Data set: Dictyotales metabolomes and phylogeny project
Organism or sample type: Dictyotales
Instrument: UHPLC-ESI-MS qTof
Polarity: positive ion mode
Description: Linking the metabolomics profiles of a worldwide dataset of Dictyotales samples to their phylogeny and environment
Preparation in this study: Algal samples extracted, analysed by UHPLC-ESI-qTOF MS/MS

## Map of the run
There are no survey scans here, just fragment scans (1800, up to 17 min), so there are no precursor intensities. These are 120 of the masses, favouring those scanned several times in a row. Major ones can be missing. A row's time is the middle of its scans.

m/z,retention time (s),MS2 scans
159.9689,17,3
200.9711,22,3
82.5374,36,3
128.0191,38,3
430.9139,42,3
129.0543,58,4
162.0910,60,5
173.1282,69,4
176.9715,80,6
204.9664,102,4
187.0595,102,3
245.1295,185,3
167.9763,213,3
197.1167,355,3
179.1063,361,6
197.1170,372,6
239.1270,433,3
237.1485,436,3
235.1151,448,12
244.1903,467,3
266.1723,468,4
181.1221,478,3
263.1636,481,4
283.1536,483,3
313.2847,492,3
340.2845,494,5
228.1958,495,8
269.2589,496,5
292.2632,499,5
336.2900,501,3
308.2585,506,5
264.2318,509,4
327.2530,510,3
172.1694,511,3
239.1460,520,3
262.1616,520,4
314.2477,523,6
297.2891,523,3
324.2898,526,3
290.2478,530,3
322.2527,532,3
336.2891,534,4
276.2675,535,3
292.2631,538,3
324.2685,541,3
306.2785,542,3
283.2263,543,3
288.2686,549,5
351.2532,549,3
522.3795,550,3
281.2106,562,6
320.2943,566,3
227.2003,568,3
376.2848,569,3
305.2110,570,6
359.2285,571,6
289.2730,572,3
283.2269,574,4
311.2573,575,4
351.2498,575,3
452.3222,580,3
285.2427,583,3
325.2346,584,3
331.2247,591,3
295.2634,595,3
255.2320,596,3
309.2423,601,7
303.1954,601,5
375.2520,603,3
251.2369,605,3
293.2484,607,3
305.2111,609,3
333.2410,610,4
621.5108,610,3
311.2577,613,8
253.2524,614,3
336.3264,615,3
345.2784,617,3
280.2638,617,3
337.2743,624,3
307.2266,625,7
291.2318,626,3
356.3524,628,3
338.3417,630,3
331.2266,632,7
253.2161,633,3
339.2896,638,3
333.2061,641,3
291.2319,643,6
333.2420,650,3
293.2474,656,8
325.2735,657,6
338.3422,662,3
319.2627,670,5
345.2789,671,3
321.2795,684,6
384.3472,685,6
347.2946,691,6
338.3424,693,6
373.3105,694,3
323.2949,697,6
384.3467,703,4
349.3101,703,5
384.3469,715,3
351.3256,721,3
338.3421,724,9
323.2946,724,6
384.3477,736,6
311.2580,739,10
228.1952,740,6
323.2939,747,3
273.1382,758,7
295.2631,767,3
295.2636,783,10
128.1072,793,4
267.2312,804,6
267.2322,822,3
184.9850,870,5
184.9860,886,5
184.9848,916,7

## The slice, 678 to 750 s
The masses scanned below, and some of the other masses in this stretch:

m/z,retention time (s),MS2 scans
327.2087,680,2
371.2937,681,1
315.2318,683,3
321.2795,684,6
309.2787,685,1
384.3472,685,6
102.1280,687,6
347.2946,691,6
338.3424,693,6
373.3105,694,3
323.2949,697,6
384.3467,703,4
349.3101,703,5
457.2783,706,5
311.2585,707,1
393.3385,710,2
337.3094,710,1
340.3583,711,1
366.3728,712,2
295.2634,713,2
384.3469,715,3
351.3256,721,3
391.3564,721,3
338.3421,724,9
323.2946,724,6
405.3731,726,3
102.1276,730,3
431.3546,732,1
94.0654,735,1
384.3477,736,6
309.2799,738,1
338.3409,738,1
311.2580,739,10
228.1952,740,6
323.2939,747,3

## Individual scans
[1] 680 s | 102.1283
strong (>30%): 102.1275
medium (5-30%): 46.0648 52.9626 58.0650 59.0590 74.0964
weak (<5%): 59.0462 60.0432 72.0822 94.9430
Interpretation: [M+H]+ of C6H15N, probably Triethylamine, CCN(CC)CC. Estimated probability 0.81.
Peak formulas, by exact mass:
  102.1275: C6H16N+ precursor
  74.0964: C4H12N+
  58.0650: C3H8N+
  46.0648: C2H8N+
Possible structures for C6H15N [M+H]+ (probability):
  Triethylamine, CCN(CC)CC, p=81%
  none of these, p=19%

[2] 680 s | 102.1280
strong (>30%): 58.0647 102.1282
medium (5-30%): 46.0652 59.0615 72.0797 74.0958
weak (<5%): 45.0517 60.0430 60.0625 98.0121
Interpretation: Best ion formula, uncertain: C6H16N+. The call may need more than this one scan. Estimated probability 0.54.
Peak formulas, by exact mass:
  102.1282: C6H16N+ precursor
  74.0958: C4H12N+
  58.0647: C3H8N+
  46.0652: C2H8N+
Possible structures for C6H15N [M+H]+ (probability):
  Triethylamine, CCN(CC)CC, p=37%
  none of these, p=63%

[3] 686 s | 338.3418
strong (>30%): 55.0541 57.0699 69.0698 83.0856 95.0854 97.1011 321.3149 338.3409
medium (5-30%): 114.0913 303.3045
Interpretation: Ion formula C22H44NO+; adduct and structure open. Estimated probability 1.00. Class: Fatty Acyls.
Peak formulas, by exact mass:
  338.3409: C22H44NO+ precursor
  321.3149: C22H41O+
  303.3045: C22H39+
  114.0913: C6H12NO+
  97.1011: C7H13+
  95.0854: C7H11+
  83.0856: C6H11+
  69.0698: C5H9+
  57.0699: C4H9+
  55.0541: C4H7+

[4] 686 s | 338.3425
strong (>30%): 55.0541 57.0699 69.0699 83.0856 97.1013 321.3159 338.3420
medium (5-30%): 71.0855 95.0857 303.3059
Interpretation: Ion formula C22H44NO+; adduct and structure open. Estimated probability 1.00.
Peak formulas, by exact mass:
  338.3420: C22H44NO+ precursor
  321.3159: C22H41O+
  303.3059: C22H39+
  97.1013: C7H13+
  95.0857: C7H11+
  83.0856: C6H11+
  71.0855: C5H11+
  69.0699: C5H9+
  57.0699: C4H9+
  55.0541: C4H7+

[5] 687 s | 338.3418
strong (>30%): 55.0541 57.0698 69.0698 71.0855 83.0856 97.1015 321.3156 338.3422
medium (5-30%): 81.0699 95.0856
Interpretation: Ion formula C22H44NO+; adduct and structure open. Estimated probability 1.00.
Peak formulas, by exact mass:
  338.3422: C22H44NO+ precursor
  321.3156: C22H41O+
  97.1015: C7H13+
  95.0856: C7H11+
  83.0856: C6H11+
  81.0699: C6H9+
  71.0855: C5H11+
  69.0698: C5H9+
  57.0698: C4H9+
  55.0541: C4H7+

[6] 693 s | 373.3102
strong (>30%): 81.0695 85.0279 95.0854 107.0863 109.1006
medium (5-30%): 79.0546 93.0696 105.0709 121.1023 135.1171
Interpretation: Ion C25H41O2+, likely [M+H]+ of C25H40O2; structure open. Estimated probability 0.79.
Peak formulas, by exact mass:
  135.1171: C10H15+
  109.1006: C8H13+
  107.0863: C8H11+
  95.0854: C7H11+
  93.0696: C7H9+
  85.0279: C4H5O2+
  81.0695: C6H9+
  79.0546: C6H7+

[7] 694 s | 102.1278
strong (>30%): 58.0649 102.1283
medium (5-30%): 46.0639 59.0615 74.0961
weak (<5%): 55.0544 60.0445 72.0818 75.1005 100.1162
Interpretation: Best ion formula, uncertain: C6H16N+. The call may need more than this one scan. Estimated probability 0.70.
Peak formulas, by exact mass:
  102.1283: C6H16N+ precursor
  74.0961: C4H12N+
  58.0649: C3H8N+
  55.0544: C4H7+
Possible structures for C6H15N [M+H]+ (probability):
  Triethylamine, CCN(CC)CC, p=52%
  none of these, p=48%

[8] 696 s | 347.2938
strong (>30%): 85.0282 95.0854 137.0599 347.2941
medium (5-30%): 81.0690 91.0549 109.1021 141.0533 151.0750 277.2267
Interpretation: Best ion formula, uncertain: C23H39O2+. Estimated probability 0.87.
Peak formulas, by exact mass:
  347.2941: C23H39O2+ precursor
  151.0750: C9H11O2+
  137.0599: C8H9O2+
  109.1021: C8H13+
  95.0854: C7H11+
  91.0549: C7H7+
  85.0282: C4H5O2+
  81.0690: C6H9+
Possible structures for C23H38O2 [M+H]+ (probability):
  COC1CC2C3CCC(C(C)CO)C3(C)CCC2C2(C)CCC3CC312, p=14%
  Rosterolone, CCCC1(O)CCC2C3CCC4CC(=O)CC(C)C4(C)C3CCC21C, p=8%
  CCCC1(O)CCC2C3CCC4CC(=O)C(C)CC4(C)C3CCC21C, p=4%
  CC(=O)OCCC1CCC2C3CCC4CCCCC4(C)C3CCC12C, p=4%
  none of these, p=70%

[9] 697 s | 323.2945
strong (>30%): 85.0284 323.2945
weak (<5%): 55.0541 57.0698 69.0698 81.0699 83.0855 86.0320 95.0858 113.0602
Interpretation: Best ion formula, uncertain: C21H39O2+. Estimated probability 0.84.
Peak formulas, by exact mass:
  323.2945: C21H39O2+ precursor
  113.0602: C6H9O2+
  85.0284: C4H5O2+
  69.0698: C5H9+
  57.0698: C4H9+
  55.0541: C4H7+

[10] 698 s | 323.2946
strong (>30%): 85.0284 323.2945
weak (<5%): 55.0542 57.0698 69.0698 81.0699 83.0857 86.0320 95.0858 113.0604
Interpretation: Best ion formula, uncertain: C21H39O2+. Estimated probability 0.84.
Peak formulas, by exact mass:
  323.2945: C21H39O2+ precursor
  85.0284: C4H5O2+
  69.0698: C5H9+
  57.0698: C4H9+
  55.0542: C4H7+

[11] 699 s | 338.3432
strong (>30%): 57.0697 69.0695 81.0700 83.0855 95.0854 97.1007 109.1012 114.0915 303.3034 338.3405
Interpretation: [M+H]+ of FA 22:1 amide, C22H43NO; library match, given at the level the spectrum supports.
Peak formulas, by exact mass:
  338.3405: C22H44NO+ precursor
  303.3034: C22H39+
  114.0915: C6H12NO+
  109.1012: C8H13+
  97.1007: C7H13+
  95.0854: C7H11+
  83.0855: C6H11+
  81.0700: C6H9+
  69.0695: C5H9+
  57.0697: C4H9+

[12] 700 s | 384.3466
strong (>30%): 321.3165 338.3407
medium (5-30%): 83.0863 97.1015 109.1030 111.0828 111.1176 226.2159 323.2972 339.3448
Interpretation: Ion formula C23H46NO3+; adduct and structure open. Estimated probability 1.00.
Peak formulas, by exact mass:
  338.3407: C22H44NO+
  321.3165: C22H41O+
  226.2159: C14H28NO+
  111.1176: C8H15+
  97.1015: C7H13+
  83.0863: C6H11+

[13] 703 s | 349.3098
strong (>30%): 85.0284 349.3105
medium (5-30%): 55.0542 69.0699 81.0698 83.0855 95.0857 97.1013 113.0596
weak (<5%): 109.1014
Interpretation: Ion C23H41O2+, likely [M+H]+ of C23H40O2; structure open. Estimated probability 0.75.
Peak formulas, by exact mass:
  349.3105: C23H41O2+ precursor
  113.0596: C6H9O2+
  109.1014: C8H13+
  97.1013: C7H13+
  95.0857: C7H11+
  85.0284: C4H5O2+
  83.0855: C6H11+
  81.0698: C6H9+
  69.0699: C5H9+
  55.0542: C4H7+
Possible structures for C23H40O2 [M+H]+ (probability):
  CCCCCCCCC=CCCCCCCCC1CC(=O)C=C(C)O1 (in silico), p=15%
  none of these, p=85%

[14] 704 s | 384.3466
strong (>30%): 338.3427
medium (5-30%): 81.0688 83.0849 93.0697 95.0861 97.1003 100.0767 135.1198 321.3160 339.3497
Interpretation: Ion formula C23H46NO3+; adduct and structure open. Estimated probability 0.99.
Peak formulas, by exact mass:
  338.3427: C22H44NO+
  321.3160: C22H41O+
  97.1003: C7H13+
  95.0861: C7H11+
  93.0697: C7H9+
  83.0849: C6H11+

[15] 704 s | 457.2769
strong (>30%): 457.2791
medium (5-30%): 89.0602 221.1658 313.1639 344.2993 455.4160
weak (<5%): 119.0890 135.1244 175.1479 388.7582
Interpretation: Best ion formula, uncertain: C24H41O8+. This scan alone may not settle the call.

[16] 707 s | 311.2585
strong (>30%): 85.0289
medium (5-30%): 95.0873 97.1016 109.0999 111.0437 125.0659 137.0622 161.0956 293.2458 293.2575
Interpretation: Best ion formula, uncertain: C19H35O3+. Estimated probability 0.85.
Peak formulas, by exact mass:
  293.2458: C19H33O2+
  161.0956: C11H13O+
  111.0437: C6H7O2+
  97.1016: C7H13+
  85.0289: C4H5O2+

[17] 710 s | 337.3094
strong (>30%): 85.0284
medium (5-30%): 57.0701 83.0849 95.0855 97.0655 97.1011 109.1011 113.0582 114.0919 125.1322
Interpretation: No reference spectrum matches. Candidate ion formulas, none certain: C22H41O2+ 0.59. If C22H41O2+: fragments: 125.1322 C9H17+, 109.1011 C8H13+, 97.1011 C7H13+, 97.0655 C6H9O+, 95.0855 C7H11+, 85.0284 C4H5O2+, 83.0849 C6H11+, 57.0701 C4H9+.

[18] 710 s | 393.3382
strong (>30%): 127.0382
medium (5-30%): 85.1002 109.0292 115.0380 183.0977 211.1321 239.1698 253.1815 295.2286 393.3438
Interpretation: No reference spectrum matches. Formula: undetermined. By mass alone: 115.0380 C5H7O3+, 109.0292 C6H5O2+.

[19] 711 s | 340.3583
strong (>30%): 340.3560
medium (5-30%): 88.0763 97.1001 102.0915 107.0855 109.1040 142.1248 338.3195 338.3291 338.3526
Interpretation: Ion formula C22H46NO+; adduct and structure open. This scan alone may not settle the call.

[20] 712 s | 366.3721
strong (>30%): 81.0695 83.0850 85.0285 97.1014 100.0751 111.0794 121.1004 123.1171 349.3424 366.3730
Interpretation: Probably FA 24:1 amide, C24H47NO, as [M+H]+.

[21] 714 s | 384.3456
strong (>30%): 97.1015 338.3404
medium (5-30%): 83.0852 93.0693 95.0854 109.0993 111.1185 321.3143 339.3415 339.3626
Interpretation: Ion formula C23H46NO3+; adduct and structure open. Estimated probability 0.99.
Peak formulas, by exact mass:
  338.3404: C22H44NO+
  321.3143: C22H41O+
  97.1015: C7H13+
  95.0854: C7H11+
  93.0693: C7H9+
  83.0852: C6H11+

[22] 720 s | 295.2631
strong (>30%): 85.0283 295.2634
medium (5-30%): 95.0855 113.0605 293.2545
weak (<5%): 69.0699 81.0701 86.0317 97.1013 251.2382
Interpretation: Ion formula C19H35O2+; adduct and structure open. Estimated probability 0.97.
Peak formulas, by exact mass:
  295.2634: C19H35O2+ precursor
  113.0605: C6H9O2+
  95.0855: C7H11+
  85.0283: C4H5O2+
  81.0701: C6H9+

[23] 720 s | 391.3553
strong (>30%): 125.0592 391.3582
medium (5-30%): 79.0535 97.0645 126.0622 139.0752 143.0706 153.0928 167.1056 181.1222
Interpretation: Best ion formula, uncertain: C26H47O2+. This scan alone may not settle the call. Estimated probability 0.72.
Peak formulas, by exact mass:
  391.3582: C26H47O2+ precursor
  181.1222: C11H17O2+
  139.0752: C8H11O2+
  125.0592: C7H9O2+
  97.0645: C6H9O+
  79.0535: C6H7+

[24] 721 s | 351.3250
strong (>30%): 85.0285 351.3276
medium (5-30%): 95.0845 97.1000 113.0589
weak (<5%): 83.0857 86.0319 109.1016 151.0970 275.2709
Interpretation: Best ion formula, uncertain: C23H43O2+. Estimated probability 0.68.
Peak formulas, by exact mass:
  351.3276: C23H43O2+ precursor
  113.0589: C6H9O2+
  109.1016: C8H13+
  85.0285: C4H5O2+
Possible structures for C23H42O2 [M+H]+ (probability):
  CCCCCCCCCCCCCCCCCC1CC(=O)C=C(C)O1 (in silico), p=10%
  none of these, p=90%

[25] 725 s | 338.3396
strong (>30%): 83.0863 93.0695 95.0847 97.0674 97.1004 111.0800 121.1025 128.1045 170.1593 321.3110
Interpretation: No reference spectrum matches. Formula: undetermined. By mass alone: 97.1004 C7H13+, 95.0847 C7H11+, 93.0695 C7H9+, 83.0863 C6H11+.

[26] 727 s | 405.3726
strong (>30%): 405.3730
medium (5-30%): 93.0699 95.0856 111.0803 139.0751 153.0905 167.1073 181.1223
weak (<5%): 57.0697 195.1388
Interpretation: Best ion formula, uncertain: C27H49O2+. This scan alone may not settle the call. Estimated probability 0.70.
Peak formulas, by exact mass:
  195.1388: C12H19O2+
  181.1223: C11H17O2+
  167.1073: C10H15O2+
  153.0905: C9H13O2+
  139.0751: C8H11O2+
  111.0803: C7H11O+
  95.0856: C7H11+
  93.0699: C7H9+
  57.0697: C4H9+

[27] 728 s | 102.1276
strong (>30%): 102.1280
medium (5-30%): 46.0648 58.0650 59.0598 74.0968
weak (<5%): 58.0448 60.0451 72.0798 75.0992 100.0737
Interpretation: [M+H]+ of C6H15N, probably Triethylamine, CCN(CC)CC. Estimated probability 0.82.
Peak formulas, by exact mass:
  102.1280: C6H16N+ precursor
  74.0968: C4H12N+
  58.0650: C3H8N+
  46.0648: C2H8N+
Possible structures for C6H15N [M+H]+ (probability):
  Triethylamine, CCN(CC)CC, p=82%
  none of these, p=18%

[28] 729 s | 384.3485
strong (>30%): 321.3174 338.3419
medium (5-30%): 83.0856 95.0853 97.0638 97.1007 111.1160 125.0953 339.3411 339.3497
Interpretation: Ion C23H46NO3+, likely [M+H]+ of C23H45NO3; structure open. Estimated probability 0.92.
Peak formulas, by exact mass:
  338.3419: C22H44NO+
  125.0953: C8H13O+
  111.1160: C8H15+
  97.1007: C7H13+
  95.0853: C7H11+
  83.0856: C6H11+
Possible structures for C23H45NO3 [M+H]+ (probability):
  23-amino-23-oxotricosanoic acid, NC(=O)CCCCCCCCCCCCCCCCCCCCCC(=O)O, p=14%
  none of these, p=86%

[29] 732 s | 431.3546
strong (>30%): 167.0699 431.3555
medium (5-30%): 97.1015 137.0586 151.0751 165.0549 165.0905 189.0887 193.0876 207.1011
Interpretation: Best ion formula, uncertain: C28H47O3+. Estimated probability 0.72.
Peak formulas, by exact mass:
  431.3555: C28H47O3+ precursor
  207.1011: C12H15O3+
  167.0699: C9H11O3+
  165.0905: C10H13O2+
  165.0549: C9H9O3+
  151.0751: C9H11O2+
  97.1015: C7H13+
Possible structures for C28H46O3 [M+H]+ (probability):
  CC1=C(C)C2=C(CCC(C)(CCCC(C)CCCC(C)CCCC(C)C)O2)C(=O)C1=O, p=11%
  CC(=CCC1=C(O)C(C)=C(C)C(=O)C1=O)CCCC(C)CCCC(C)CCCC(C)C, p=6%
  Cc1c(O)cc2c(c1C)OC(C)(CCCC(C)CCCC(C)CCCC(C)C)CC2=O, p=5%
  Cc1c(O)cc2c(c1C=O)OC(C)(CCCC(C)CCCC(C)CCCC(C)C)CC2, p=3%
  none of these, p=75%

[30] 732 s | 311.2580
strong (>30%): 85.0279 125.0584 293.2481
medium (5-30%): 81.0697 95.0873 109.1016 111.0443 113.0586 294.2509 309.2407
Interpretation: Ion C19H35O3+, likely [M+H]+ of C19H34O3; structure open. Estimated probability 0.90.
Peak formulas, by exact mass:
  293.2481: C19H33O2+
  111.0443: C6H7O2+
  109.1016: C8H13+
  85.0279: C4H5O2+
  81.0697: C6H9+
Possible structures for C19H34O3 [M+H]+ (probability):
  2-[(2S)-2-hydroxytridecyl]-6-methyl-2,3-dihydropyran-4-one, CCCCCCCCCCCC(O)CC1CC(=O)C=C(C)O1, p=13%
  none of these, p=87%

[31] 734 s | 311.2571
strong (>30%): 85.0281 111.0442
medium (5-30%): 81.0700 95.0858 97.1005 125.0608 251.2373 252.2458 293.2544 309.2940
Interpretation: Ion formula C19H35O3+; adduct and structure open. Estimated probability 0.98.
Peak formulas, by exact mass:
  251.2373: C17H31O+
  111.0442: C6H7O2+
  97.1005: C7H13+
  95.0858: C7H11+
  85.0281: C4H5O2+
  81.0700: C6H9+
Possible structures for C19H34O3 [M+H]+ (probability):
  2-[(2S)-2-hydroxytridecyl]-6-methyl-2,3-dihydropyran-4-one, CCCCCCCCCCCC(O)CC1CC(=O)C=C(C)O1, p=31%
  none of these, p=69%

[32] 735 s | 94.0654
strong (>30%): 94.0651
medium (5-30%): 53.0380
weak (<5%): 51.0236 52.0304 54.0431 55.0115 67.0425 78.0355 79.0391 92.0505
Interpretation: Ion formula C6H8N+; adduct and structure open. This scan alone may not settle the call. Estimated probability 0.95.
Peak formulas, by exact mass:
  94.0651: C6H8N+ precursor
  53.0380: C4H5+
  51.0236: C4H3+

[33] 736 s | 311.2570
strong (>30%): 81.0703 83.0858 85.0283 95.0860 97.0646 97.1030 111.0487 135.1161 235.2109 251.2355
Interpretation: Ion C19H35O3+, likely [M+H]+ of C19H34O3; structure open. Estimated probability 0.89.
Peak formulas, by exact mass:
  251.2355: C17H31O+
  135.1161: C10H15+
  97.0646: C6H9O+
  95.0860: C7H11+
  85.0283: C4H5O2+
  83.0858: C6H11+
  81.0703: C6H9+
Possible structures for C19H34O3 [M+H]+ (probability):
  2-[(2S)-2-hydroxytridecyl]-6-methyl-2,3-dihydropyran-4-one, CCCCCCCCCCCC(O)CC1CC(=O)C=C(C)O1, p=13%
  none of these, p=87%

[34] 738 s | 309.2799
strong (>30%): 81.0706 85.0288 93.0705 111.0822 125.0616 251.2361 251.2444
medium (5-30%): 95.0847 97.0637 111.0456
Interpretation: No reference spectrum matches. Formula: undetermined. By mass alone: 95.0847 C7H11+, 93.0705 C7H9+, 85.0288 C4H5O2+, 81.0706 C6H9+.

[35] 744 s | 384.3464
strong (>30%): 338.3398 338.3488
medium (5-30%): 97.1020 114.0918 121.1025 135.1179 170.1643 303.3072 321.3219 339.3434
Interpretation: Ion formula C23H46NO3+; adduct and structure open.

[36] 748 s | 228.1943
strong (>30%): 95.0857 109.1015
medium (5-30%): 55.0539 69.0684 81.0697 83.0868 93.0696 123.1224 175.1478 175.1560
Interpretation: Best ion formula, uncertain: C13H26NO2+. Estimated probability 0.78.
Peak formulas, by exact mass:
  175.1478: C13H19+
  109.1015: C8H13+
  95.0857: C7H11+
  93.0696: C7H9+
  81.0697: C6H9+
  55.0539: C4H7+

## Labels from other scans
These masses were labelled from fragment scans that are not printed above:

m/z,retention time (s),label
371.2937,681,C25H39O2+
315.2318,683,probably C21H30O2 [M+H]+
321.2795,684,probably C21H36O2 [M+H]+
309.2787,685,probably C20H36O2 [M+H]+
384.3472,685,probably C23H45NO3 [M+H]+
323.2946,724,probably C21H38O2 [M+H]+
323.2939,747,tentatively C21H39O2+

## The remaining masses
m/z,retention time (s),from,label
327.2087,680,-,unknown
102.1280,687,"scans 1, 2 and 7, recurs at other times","likely Triethylamine, C6H15N [M+H]+, usually a lab contaminant (perhaps background, or a peak's tail)"
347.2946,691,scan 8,tentatively C23H39O2+
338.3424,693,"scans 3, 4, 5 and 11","putatively FA 22:1 amide, C22H43NO [M+H]+, usually a lab contaminant"
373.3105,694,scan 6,probably C25H40O2 [M+H]+
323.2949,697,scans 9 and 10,tentatively C21H39O2+
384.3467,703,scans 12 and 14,C23H46NO3+
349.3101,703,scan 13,probably C23H40O2 [M+H]+
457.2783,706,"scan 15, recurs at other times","tentatively C24H41O8+ (perhaps background, or a peak's tail)"
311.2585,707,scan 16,tentatively C19H35O3+
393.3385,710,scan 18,unknown
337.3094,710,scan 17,unknown
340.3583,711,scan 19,probably C22H46NO+
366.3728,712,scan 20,"likely FA 24:1 amide, C24H47NO [M+H]+"
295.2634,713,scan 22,C19H35O2+
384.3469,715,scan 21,C23H46NO3+
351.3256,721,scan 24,tentatively C23H43O2+
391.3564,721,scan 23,tentatively C26H47O2+
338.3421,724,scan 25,unknown
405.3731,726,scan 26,tentatively C27H49O2+
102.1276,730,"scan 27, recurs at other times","likely Triethylamine, C6H15N [M+H]+, usually a lab contaminant (perhaps background, or a peak's tail)"
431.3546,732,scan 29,tentatively C28H47O3+
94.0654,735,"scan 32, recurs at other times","probably C6H8N+ (perhaps background, or a peak's tail)"
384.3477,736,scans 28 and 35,probably C23H45NO3 [M+H]+
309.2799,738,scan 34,unknown
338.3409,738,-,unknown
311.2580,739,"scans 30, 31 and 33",probably C19H34O3 [M+H]+
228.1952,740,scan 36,tentatively C13H26NO2+